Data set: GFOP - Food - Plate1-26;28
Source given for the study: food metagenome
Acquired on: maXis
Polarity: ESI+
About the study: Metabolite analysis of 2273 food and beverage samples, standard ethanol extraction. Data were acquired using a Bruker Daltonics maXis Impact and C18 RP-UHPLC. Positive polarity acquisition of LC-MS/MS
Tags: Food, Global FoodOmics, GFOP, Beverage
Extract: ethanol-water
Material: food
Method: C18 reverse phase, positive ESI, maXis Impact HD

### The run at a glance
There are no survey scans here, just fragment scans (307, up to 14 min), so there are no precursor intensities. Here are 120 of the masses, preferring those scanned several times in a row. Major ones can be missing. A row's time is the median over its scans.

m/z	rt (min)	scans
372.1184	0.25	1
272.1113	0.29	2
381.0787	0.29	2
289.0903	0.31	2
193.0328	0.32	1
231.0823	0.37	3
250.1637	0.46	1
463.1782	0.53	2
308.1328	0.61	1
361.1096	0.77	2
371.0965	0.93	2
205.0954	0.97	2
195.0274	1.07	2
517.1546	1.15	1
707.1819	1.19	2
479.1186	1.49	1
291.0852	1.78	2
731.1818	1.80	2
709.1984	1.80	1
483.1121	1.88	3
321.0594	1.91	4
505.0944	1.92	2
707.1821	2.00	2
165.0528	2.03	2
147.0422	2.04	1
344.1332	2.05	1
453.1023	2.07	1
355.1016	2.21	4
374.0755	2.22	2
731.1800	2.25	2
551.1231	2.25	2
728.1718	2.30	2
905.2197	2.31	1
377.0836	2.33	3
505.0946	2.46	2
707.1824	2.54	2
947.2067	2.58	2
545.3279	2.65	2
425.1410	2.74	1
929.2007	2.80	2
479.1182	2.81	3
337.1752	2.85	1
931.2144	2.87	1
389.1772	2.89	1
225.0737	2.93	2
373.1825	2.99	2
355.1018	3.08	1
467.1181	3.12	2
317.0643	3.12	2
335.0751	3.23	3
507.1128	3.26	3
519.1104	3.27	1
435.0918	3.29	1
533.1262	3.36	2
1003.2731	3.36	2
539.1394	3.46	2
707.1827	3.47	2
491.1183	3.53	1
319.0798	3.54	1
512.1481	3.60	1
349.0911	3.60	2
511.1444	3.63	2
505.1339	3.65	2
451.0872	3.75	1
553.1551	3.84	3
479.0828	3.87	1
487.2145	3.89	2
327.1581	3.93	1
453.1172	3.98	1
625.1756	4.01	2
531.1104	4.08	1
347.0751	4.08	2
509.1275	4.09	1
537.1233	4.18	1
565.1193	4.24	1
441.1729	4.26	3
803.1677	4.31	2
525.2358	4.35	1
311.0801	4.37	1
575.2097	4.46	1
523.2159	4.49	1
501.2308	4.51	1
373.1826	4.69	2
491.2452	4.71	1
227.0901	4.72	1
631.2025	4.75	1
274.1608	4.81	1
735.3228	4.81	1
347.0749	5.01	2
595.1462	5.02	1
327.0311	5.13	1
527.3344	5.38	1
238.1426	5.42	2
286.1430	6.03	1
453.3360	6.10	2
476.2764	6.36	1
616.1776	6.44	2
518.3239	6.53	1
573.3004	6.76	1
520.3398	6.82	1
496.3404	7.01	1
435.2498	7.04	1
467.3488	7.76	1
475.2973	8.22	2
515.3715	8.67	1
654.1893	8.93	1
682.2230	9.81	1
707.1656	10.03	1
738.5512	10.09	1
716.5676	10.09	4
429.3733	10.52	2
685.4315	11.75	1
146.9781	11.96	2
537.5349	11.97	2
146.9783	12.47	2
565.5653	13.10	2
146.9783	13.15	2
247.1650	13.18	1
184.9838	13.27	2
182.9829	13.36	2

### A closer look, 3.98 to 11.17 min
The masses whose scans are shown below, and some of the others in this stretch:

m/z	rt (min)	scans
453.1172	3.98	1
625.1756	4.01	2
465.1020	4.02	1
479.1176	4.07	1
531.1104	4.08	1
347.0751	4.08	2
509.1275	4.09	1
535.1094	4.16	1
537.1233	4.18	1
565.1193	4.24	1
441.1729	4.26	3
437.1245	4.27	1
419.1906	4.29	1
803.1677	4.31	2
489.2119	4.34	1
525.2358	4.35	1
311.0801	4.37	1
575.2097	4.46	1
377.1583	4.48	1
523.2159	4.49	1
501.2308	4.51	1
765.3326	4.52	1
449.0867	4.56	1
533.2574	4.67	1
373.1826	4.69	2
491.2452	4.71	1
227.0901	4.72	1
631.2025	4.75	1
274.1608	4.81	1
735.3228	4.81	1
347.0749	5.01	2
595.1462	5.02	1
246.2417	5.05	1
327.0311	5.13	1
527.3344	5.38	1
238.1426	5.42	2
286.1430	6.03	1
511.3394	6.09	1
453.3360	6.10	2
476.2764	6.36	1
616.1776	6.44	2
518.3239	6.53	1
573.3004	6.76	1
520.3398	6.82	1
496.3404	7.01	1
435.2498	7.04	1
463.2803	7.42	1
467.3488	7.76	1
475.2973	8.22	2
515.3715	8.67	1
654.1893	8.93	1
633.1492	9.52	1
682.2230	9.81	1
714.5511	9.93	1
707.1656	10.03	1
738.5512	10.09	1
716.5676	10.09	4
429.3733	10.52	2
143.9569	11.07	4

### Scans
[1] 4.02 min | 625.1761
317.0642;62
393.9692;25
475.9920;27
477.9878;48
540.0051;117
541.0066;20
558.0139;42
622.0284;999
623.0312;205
Composition C28H33O16+; not identified further. Much of the strong signal is not assigned to this ion.

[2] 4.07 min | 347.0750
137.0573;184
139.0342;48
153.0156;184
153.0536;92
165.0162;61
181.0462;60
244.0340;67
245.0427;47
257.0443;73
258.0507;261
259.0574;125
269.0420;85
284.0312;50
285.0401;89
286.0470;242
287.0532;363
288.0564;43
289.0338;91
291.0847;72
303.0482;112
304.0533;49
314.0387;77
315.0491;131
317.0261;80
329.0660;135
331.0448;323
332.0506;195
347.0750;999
C17H14O8, [M+H]+: Syringetin or an isomer (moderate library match). c1(OC)cc(-c2oc3cc(O)cc(O)c3c(=O)c2O)cc(OC)c1O.
Peak assignments: 137.0573 = C8H9O2+ | 153.0156 = C7H5O4+ | 153.0536 = C8H9O3+ | 165.0162 = C8H5O4+ | 181.0462 = C9H9O4+ | 259.0574 = C14H11O5+ | 269.0420 = C15H9O5+ | 287.0532 = C15H11O6+ | 291.0847 = C15H15O6+ | 303.0482 = C15H11O7+ | 315.0491 = C16H11O7+ | 331.0448 = C16H11O8+ | 347.0750 = C17H15O8+ (precursor)

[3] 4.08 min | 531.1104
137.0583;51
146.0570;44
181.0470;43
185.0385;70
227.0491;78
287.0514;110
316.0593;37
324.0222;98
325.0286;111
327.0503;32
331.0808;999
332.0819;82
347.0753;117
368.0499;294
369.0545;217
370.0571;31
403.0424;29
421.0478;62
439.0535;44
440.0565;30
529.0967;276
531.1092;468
[M+Na]+ of C23H24O13; probably Syringetin-3-O-glucoside, COc1cc(-c2oc3cc(O)cc(O)c3c(=O)c2OC2OC(CO)C(O)C(O)C2O)cc(OC)c1O or a near isomer. (p = 0.73). Likely class: Flavonoids. A better scan would help confirm this.
Peak assignments: 137.0583 = C8H9O2+ | 369.0545 = C17H14NaO8+ | 531.1092 = C23H24NaO13+ (precursor)

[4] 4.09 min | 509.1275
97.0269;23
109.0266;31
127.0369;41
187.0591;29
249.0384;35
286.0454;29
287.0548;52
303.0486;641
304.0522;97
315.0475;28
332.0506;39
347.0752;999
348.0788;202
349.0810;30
Appears at about the same time as scan 3, and together they fit one molecule, C23H24O13, as [M+Na]+ there and [M+H]+ here. Level 3: C23H24O13 | [M+H]+ | Syringetin-3-O-glucoside or isomer | COc1cc(-c2oc3cc(O)cc(O)c3c(=O)c2OC2OC(CO)C(O)C(O)C2O)cc(OC)c1O. Class: Flavonoids.
Peak assignments: 97.0269 = C5H5O2+ | 109.0266 = C6H5O2+ | 127.0369 = C6H7O3+ | 287.0548 = C15H11O6+ | 303.0486 = C15H11O7+ | 315.0475 = C16H11O7+ | 347.0752 = C17H15O8+

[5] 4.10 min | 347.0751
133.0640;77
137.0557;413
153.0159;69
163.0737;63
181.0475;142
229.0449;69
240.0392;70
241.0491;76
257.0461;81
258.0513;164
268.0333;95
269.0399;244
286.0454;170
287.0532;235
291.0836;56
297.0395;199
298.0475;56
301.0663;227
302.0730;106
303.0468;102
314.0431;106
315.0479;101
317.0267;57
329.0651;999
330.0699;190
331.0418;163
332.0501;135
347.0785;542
Ranked ion formulas (unconfirmed): C18H11N4O4+ 0.41. Losses from the precursor: H2O to 329.0651, CH4O to 315.0479, CH2O2 to 301.0663, C2H4O2 to 287.0532.

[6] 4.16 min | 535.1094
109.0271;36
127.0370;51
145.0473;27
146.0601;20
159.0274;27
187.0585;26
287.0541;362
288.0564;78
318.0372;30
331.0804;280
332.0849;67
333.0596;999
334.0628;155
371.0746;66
Ion formula probably C24H23O14+. (p = 0.52). Likely class: Flavonoids.
Peak assignments: 127.0370 = C6H7O3+ | 287.0541 = C15H11O6+

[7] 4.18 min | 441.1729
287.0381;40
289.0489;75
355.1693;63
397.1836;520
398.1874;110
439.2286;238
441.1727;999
C19H30NaO10+; most likely C19H30O10 as [M+Na]+. No structure assigned. (p = 0.89).
Peak assignments: 287.0381 = C11H11O9+ | 289.0489 = C9H14NaO9+ | 355.1693 = C16H28NaO7+ | 397.1836 = C18H30NaO8+ | 441.1727 = C19H30NaO10+ (precursor)

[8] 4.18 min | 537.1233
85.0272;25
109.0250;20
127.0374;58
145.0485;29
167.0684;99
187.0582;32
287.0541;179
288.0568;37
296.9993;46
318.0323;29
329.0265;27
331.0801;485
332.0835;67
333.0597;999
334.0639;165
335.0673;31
C24H25O14+; most likely C24H24O14 as [M+H]+. No structure assigned. (p = 0.99). Likely class: Flavonoids.
Peak assignments: 127.0374 = C6H7O3+ | 167.0684 = C9H11O3+ | 287.0541 = C15H11O6+
Possible structures for C24H24O14 [M+H]+ (probability): Laricitrin 3-(6''-acetylglucoside), COc1cc(-c2oc3cc(O)cc(O)c3c(=O)c2OC2OC(COC(C)=O)C(O)C(O)C2O)cc(O)c1O: 8% | Haploside A, COc1cc(-c2oc3c(O)c(OC4OC(COC(C)=O)C(O)C(O)C4O)cc(O)c3c(=O)c2O)ccc1O: 5% | other: 87%

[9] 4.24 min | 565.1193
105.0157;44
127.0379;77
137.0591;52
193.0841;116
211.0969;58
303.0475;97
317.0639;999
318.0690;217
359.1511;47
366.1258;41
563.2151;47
[M+H]+ of C25H24O15; a weak lead is COc1c(-c2ccc(O)c(O)c2)oc2cc(OC3OC(COC(=O)CC(=O)O)C(O)C(O)C3O)cc(O)c2c1=O or something close to it. (p = 0.52). Likely class: Flavonoids.
Peak assignments: 105.0157 = C3H5O4+ | 127.0379 = C6H7O3+ | 137.0591 = C8H9O2+ | 193.0841 = C11H13O3+ | 303.0475 = C15H11O7+ | 317.0639 = C16H13O7+

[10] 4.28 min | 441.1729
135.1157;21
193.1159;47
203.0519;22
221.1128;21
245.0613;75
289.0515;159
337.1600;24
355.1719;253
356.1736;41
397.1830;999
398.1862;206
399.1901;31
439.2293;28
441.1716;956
C19H30NaO10+; most likely C19H30O10 as [M+Na]+. No structure assigned. (p = 0.92).
Peak assignments: 193.1159 = C10H18NaO2+ | 397.1830 = C18H30NaO8+ | 441.1716 = C19H30NaO10+ (precursor)

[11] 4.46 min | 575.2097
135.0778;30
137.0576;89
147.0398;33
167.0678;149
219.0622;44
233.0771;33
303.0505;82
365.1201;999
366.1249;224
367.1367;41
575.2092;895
C27H36NaO12+; most likely C27H36O12 as [M+Na]+. No structure assigned. (p = 0.85).
Peak assignments: 303.0505 = C8H15O12+ | 575.2092 = C27H36NaO12+ (precursor)
Possible structures for C27H36O12 [M+Na]+ (probability): COc1cc(C2Oc3cc(CCCOC4OC(C)C(O)C(O)C4O)cc(OC)c3OC2CO)cc(OC)c1O: 21% | other: 79%

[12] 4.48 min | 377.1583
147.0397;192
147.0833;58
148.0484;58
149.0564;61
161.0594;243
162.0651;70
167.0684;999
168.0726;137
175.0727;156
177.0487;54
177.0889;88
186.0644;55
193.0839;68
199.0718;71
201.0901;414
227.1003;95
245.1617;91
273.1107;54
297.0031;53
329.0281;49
Ion formula probably C20H25O7+. (p = 0.83).
Peak assignments: 161.0594 = C10H9O2+ | 167.0684 = C9H11O3+ | 175.0727 = C11H11O2+ | 177.0889 = C11H13O2+ | 193.0839 = C11H13O3+ | 199.0718 = C13H11O2+ | 201.0901 = C13H13O2+ | 273.1107 = C16H17O4+

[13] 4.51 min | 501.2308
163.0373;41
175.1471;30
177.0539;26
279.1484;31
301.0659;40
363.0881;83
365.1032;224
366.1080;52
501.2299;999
C22H38NaO11+; most likely C22H38O11 as [M+Na]+. No structure assigned. A better scan would help confirm this. (p = 0.77).
Peak assignments: 163.0373 = C9H7O3+ | 175.1471 = C13H19+ | 177.0539 = C10H9O3+ | 501.2299 = C22H38NaO11+ (precursor)
Possible structures for C22H38O11 [M+Na]+ (probability): C=CC(C)(CCC=C(C)C)OC1OC(CO)C(OC2OC(CO)C(O)C(O)C2O)C(O)C1O: 6% | Jasminoside N, CC(C)=CCCC(C)=CCOC1OC(COC2OC(CO)C(O)C(O)C2O)C(O)C(O)C1O: 4% | C=CC(C)(CCC=C(C)C)OC1OC(COC2OC(CO)C(O)C(O)C2O)C(O)C(O)C1O (in silico): 3% | other: 87%

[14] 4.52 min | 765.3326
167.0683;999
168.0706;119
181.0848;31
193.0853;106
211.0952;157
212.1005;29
Ion formula probably C38H53O16+. (p = 0.67).
Peak assignments: 167.0683 = C9H11O3+ | 193.0853 = C11H13O3+ | 211.0952 = C11H15O4+

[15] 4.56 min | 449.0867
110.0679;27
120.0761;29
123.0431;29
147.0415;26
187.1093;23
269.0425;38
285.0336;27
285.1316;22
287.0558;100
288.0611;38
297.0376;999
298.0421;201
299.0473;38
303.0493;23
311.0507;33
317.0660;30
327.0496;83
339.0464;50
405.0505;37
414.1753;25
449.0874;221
[M+H]+ of C24H16O9, probably Mururin A, O=c1cc2oc3cc4c(c5oc(O)cc(c2cc1O)c35)CC(O)C(c1ccc(O)c(O)c1)O4. (p = 0.77). Likely class: Flavonoids.
Peak assignments: 297.0376 = C16H9O6+ | 327.0496 = C17H11O7+ | 339.0464 = C18H11O7+ (piece *C1Oc2cc3oc4cc(=O)c(O)cc4c4cc(O)oc(c2CC1O)c34) | 449.0874 = C24H17O9+ (precursor)
Possible structures for C24H16O9 [M+H]+ (probability): Mururin A, O=c1cc2oc3cc4c(c5oc(O)cc(c2cc1O)c35)CC(O)C(c1ccc(O)c(O)c1)O4: 77% | other: 23%

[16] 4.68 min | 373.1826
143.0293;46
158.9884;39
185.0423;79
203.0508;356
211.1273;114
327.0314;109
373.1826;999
Ion formula probably C16H30NaO8+. (p = 0.66).
Peak assignments: 143.0293 = C4H8NaO4+ | 158.9884 = C3H4NaO6+ | 211.1273 = C10H20NaO3+ | 373.1826 = C16H30NaO8+ (precursor)

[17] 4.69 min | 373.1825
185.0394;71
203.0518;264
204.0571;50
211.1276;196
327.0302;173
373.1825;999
C16H30NaO8+; most likely C16H30O8 as [M+Na]+. No structure assigned. (p = 0.95). Likely class: Fatty Acyls.
Peak assignments: 185.0394 = C6H10NaO5+ | 211.1276 = C10H20NaO3+ | 373.1825 = C16H30NaO8+ (precursor)

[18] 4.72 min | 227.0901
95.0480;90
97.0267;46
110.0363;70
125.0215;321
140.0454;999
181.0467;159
[M+H]+ of C11H14O5; best candidate, uncertain: ethyl 4-hydroxy-3,5-dimethoxybenzoate, CCOC(=O)c1cc(OC)c(O)c(OC)c1. (p = 0.67). Likely class: Benzene and substituted derivatives.
Peak assignments: 95.0480 = C6H7O+ | 97.0267 = C5H5O2+ | 125.0215 = C6H5O3+ | 181.0467 = C9H9O4+
Possible structures for C11H14O5 [M+H]+ (probability): ethyl 4-hydroxy-3,5-dimethoxybenzoate, CCOC(=O)c1cc(OC)c(O)c(OC)c1: 67% | COc1cc(C(=O)CCO)cc(OC)c1O: 8% | other: 25%

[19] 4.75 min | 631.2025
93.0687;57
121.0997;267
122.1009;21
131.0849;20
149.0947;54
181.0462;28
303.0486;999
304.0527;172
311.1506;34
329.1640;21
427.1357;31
[M+H]+ of C31H34O14; a weak lead is Cypellogin A, CC(C)(O)C1CC=C(C(=O)OCC2OC(Oc3c(-c4ccc(O)c(O)c4)oc4cc(O)cc(O)c4c3=O)C(O)C(O)C2O)CC1 or something close to it. (p = 0.53). Likely class: Flavonoids.
Peak assignments: 93.0687 = C7H9+ | 121.0997 = C9H13+ | 149.0947 = C10H13O+ | 303.0486 = C15H11O7+
Possible structures for C31H34O14 [M+H]+ (probability): Cypellogin A, CC(C)(O)C1CC=C(C(=O)OCC2OC(Oc3c(-c4ccc(O)c(O)c4)oc4cc(O)cc(O)c4c3=O)C(O)C(O)C2O)CC1: 10% | other: 90%

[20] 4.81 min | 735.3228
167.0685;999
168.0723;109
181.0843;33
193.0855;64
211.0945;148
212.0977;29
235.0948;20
C37H44N8NaO7+; most likely C37H44N8O7 as [M+Na]+. No structure assigned. Another ion of the same compound would help confirm this. (p = 0.75).
Peak assignments: 167.0685 = C9H11O3+ | 193.0855 = C11H13O3+

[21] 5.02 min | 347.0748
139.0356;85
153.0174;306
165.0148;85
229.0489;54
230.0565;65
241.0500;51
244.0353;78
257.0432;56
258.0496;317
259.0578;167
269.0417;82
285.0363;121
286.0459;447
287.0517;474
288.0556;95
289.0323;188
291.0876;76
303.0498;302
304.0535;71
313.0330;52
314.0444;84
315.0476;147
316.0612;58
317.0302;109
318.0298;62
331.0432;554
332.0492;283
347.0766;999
Tentative: Syringetin (C17H14O8, [M+H]+), COc1cc(-c2oc3cc(O)cc(O)c3c(=O)c2O)cc(OC)c1O, or a close isomer.
Peak assignments: 153.0174 = C7H5O4+ | 165.0148 = C8H5O4+ | 229.0489 = C13H9O4+ | 257.0432 = C14H9O5+ | 259.0578 = C14H11O5+ | 269.0417 = C15H9O5+ | 285.0363 = C15H9O6+ | 287.0517 = C15H11O6+ | 289.0323 = C14H9O7+ | 303.0498 = C15H11O7+ | 315.0476 = C16H11O7+ | 331.0432 = C16H11O8+ | 347.0766 = C17H15O8+ (precursor)

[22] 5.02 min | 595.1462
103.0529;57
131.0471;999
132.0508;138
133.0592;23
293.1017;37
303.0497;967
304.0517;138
[M+H]+ of C30H26O13; a weak lead is O=C(C=Cc1ccccc1)OCC1OC(Oc2c(-c3ccc(O)c(O)c3)oc3cc(O)cc(O)c3c2=O)C(O)C(O)C1O or something close to it. (p = 0.68). Likely class: Flavonoids.
Peak assignments: 103.0529 = C8H7+ | 131.0471 = C9H7O+

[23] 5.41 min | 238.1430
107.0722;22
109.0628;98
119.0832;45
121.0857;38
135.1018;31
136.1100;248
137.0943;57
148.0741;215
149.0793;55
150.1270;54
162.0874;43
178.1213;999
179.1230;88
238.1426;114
C13H20NO3+; most likely C13H19NO3 as [M+H]+. No structure assigned. (p = 0.85).
Peak assignments: 109.0628 = C7H9O+ | 119.0832 = C9H11+ | 136.1100 = C9H14N+ | 137.0943 = C9H13O+ | 148.0741 = C9H10NO+ | 150.1270 = C10H16N+ | 178.1213 = C11H16NO+ | 238.1426 = C13H20NO3+ (precursor)

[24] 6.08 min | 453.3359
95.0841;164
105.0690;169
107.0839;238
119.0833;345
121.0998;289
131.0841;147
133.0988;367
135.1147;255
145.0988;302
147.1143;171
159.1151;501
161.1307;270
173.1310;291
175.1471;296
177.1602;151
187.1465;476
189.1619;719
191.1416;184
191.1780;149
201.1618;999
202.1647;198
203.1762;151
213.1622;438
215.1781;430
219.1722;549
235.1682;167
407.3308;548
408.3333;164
Composition C30H45O3+; not identified further. (p = 1.00). Likely class: Prenol lipids.
Peak assignments: 95.0841 = C7H11+ | 105.0690 = C8H9+ | 107.0839 = C8H11+ | 119.0833 = C9H11+ | 121.0998 = C9H13+ | 131.0841 = C10H11+ | 133.0988 = C10H13+ | 135.1147 = C10H15+ | 145.0988 = C11H13+ | 147.1143 = C11H15+ | 159.1151 = C12H15+ | 161.1307 = C12H17+ | 173.1310 = C13H17+ | 175.1471 = C13H19+ | 177.1602 = C13H21+ | 187.1465 = C14H19+ | 189.1619 = C14H21+ | 191.1416 = C13H19O+ | 191.1780 = C14H23+ | 201.1618 = C15H21+ | 203.1762 = C15H23+ | 213.1622 = C16H21+ | 215.1781 = C16H23+ | 219.1722 = C15H23O+ | 235.1682 = C15H23O2+ | 407.3308 = C29H43O+

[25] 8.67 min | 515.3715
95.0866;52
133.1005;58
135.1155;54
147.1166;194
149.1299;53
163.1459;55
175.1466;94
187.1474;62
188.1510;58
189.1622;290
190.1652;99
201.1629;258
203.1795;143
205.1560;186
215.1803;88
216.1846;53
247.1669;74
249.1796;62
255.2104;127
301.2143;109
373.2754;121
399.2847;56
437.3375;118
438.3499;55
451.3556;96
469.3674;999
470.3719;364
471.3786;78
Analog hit: Hederagenin | CC1(C)CCC2(C(=O)O)CCC3(C)C(=CCC4C5(C)CCC(O)C(C)(CO)C5CCC43C)C2C1 | [M+H]+ | delta +42.0106 | +C2H2O. 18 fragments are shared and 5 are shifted. Ion C32H51O5+, neutral C32H50O5. The formula is firmer than the structure.
Peak assignments: 133.1005 = C10H13+ | 135.1155 = C10H15+ | 147.1166 = C11H15+ | 149.1299 = C11H17+ | 163.1459 = C12H19+ | 175.1466 = C13H19+ | 187.1474 = C14H19+ | 189.1622 = C14H21+ | 201.1629 = C15H21+ | 203.1795 = C15H23+ | 205.1560 = C14H21O+ | 247.1669 = C16H23O2+ | 255.2104 = C19H27+ | 301.2143 = C20H29O2+ | 399.2847 = C26H39O3+ | 451.3556 = C31H47O2+ | 469.3674 = C31H49O3+

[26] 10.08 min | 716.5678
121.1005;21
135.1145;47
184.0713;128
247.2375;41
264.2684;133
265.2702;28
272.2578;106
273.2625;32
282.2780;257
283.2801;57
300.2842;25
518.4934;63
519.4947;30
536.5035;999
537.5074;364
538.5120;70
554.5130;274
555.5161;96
Composition C40H78NO9+; not identified further. (p = 0.99). Likely class: Sphingolipids.
Peak assignments: 135.1145 = C10H15+ | 247.2375 = C18H31+ | 264.2684 = C18H34N+ | 272.2578 = C16H34NO2+ | 282.2780 = C18H36NO+ | 518.4934 = C34H64NO2+ | 536.5035 = C34H66NO3+ | 554.5130 = C34H68NO4+

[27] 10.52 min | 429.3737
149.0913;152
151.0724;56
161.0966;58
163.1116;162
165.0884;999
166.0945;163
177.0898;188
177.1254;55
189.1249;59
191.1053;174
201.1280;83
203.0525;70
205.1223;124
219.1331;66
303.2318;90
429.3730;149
Ion formula probably C29H49O2+. (p = 0.76).
Peak assignments: 151.0724 = C9H11O2+ | 163.1116 = C11H15O+ | 165.0884 = C10H13O2+ | 177.0898 = C11H13O2+ | 177.1254 = C12H17O+ | 189.1249 = C13H17O+ | 191.1053 = C12H15O2+ | 205.1223 = C13H17O2+ | 303.2318 = C20H31O2+ | 429.3730 = C29H49O2+ (precursor)

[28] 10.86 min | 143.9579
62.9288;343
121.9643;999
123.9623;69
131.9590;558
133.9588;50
Likely inorganic or metal-containing ion. (p = 0.80)

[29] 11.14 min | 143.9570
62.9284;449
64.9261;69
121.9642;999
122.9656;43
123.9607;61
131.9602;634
Likely inorganic or metal-containing ion. (p = 0.80)

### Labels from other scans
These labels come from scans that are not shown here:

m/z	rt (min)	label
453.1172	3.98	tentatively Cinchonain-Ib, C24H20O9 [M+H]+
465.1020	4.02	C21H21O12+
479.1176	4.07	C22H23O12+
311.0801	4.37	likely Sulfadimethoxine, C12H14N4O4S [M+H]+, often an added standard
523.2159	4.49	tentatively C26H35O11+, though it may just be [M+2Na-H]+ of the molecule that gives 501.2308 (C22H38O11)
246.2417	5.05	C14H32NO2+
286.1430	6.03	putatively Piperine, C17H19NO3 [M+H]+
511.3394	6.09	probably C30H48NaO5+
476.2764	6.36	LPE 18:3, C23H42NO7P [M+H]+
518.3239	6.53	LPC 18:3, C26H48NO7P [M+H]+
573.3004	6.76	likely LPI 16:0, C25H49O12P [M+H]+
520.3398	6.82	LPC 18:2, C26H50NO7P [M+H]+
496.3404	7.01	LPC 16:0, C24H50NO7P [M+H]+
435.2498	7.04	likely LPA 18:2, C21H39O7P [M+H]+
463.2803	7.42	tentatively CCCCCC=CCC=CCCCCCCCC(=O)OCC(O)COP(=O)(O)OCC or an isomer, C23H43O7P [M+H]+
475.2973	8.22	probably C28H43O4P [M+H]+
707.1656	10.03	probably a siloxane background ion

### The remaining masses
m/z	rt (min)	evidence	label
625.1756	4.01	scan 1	probably C28H33O16+ (the spectrum may be mixed)
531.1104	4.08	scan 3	likely Syringetin-3-O-glucoside or an isomer, C23H24O13 [M+Na]+
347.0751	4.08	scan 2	tentatively Syringetin or an isomer, C17H14O8 [M+H]+
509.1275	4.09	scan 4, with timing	probably [M+H]+ of the molecule that gives 531.1104 (likely Syringetin-3-O-glucoside or an isomer)
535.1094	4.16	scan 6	tentatively C24H23O14+
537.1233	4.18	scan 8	probably C24H24O14 [M+H]+
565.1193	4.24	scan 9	tentatively COc1c(-c2ccc(O)c(O)c2)oc2cc(OC3OC(COC(=O)CC(=O)O)C(O)C(O)C3O)cc(O)c2c1=O or an isomer, C25H24O15 [M+H]+
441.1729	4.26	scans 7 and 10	probably C19H30O10 [M+Na]+
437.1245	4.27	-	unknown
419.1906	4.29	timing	probably [M+H]+ of the molecule that gives 441.1729 (C19H30O10)
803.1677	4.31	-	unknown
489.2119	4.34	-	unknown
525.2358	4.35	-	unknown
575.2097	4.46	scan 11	probably C27H36O12 [M+Na]+
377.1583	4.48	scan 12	tentatively C20H25O7+
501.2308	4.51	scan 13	probably C22H38O11 [M+Na]+
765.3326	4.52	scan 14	tentatively C38H53O16+
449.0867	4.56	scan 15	likely Mururin A, C24H16O9 [M+H]+
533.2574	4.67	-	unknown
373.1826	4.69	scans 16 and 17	probably C16H30O8 [M+Na]+
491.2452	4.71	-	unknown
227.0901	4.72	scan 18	tentatively ethyl 4-hydroxy-3,5-dimethoxybenzoate, C11H14O5 [M+H]+
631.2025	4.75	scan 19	tentatively Cypellogin A or an isomer, C31H34O14 [M+H]+
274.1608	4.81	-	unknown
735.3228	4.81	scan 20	probably C37H44N8O7 [M+Na]+
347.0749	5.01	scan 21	tentatively Syringetin or an isomer, C17H14O8 [M+H]+
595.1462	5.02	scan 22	tentatively O=C(C=Cc1ccccc1)OCC1OC(Oc2c(-c3ccc(O)c(O)c3)oc3cc(O)cc(O)c3c2=O)C(O)C(O)C1O or an isomer, C30H26O13 [M+H]+
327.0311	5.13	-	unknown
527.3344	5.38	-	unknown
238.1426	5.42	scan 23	probably C13H19NO3 [M+H]+
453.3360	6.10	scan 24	C30H45O3+
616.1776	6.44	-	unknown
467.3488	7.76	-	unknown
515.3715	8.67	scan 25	probably C32H50O5 [M+H]+
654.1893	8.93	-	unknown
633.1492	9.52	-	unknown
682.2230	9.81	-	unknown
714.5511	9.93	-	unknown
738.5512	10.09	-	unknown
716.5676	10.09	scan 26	C40H78NO9+
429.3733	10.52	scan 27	tentatively C29H49O2+
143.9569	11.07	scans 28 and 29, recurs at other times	probably an inorganic or metal-containing ion (perhaps background, or a peak's tail)

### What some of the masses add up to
- At 4.08 min, 2 masses probably come from one molecule, likely Syringetin-3-O-glucoside or an isomer (C23H24O13): 531.1104 [M+Na]+ and 509.1275 [M+H]+.
- At 4.26 min, 2 masses probably come from one molecule, C19H30O10: 441.1729 [M+Na]+ and 419.1906 [M+H]+.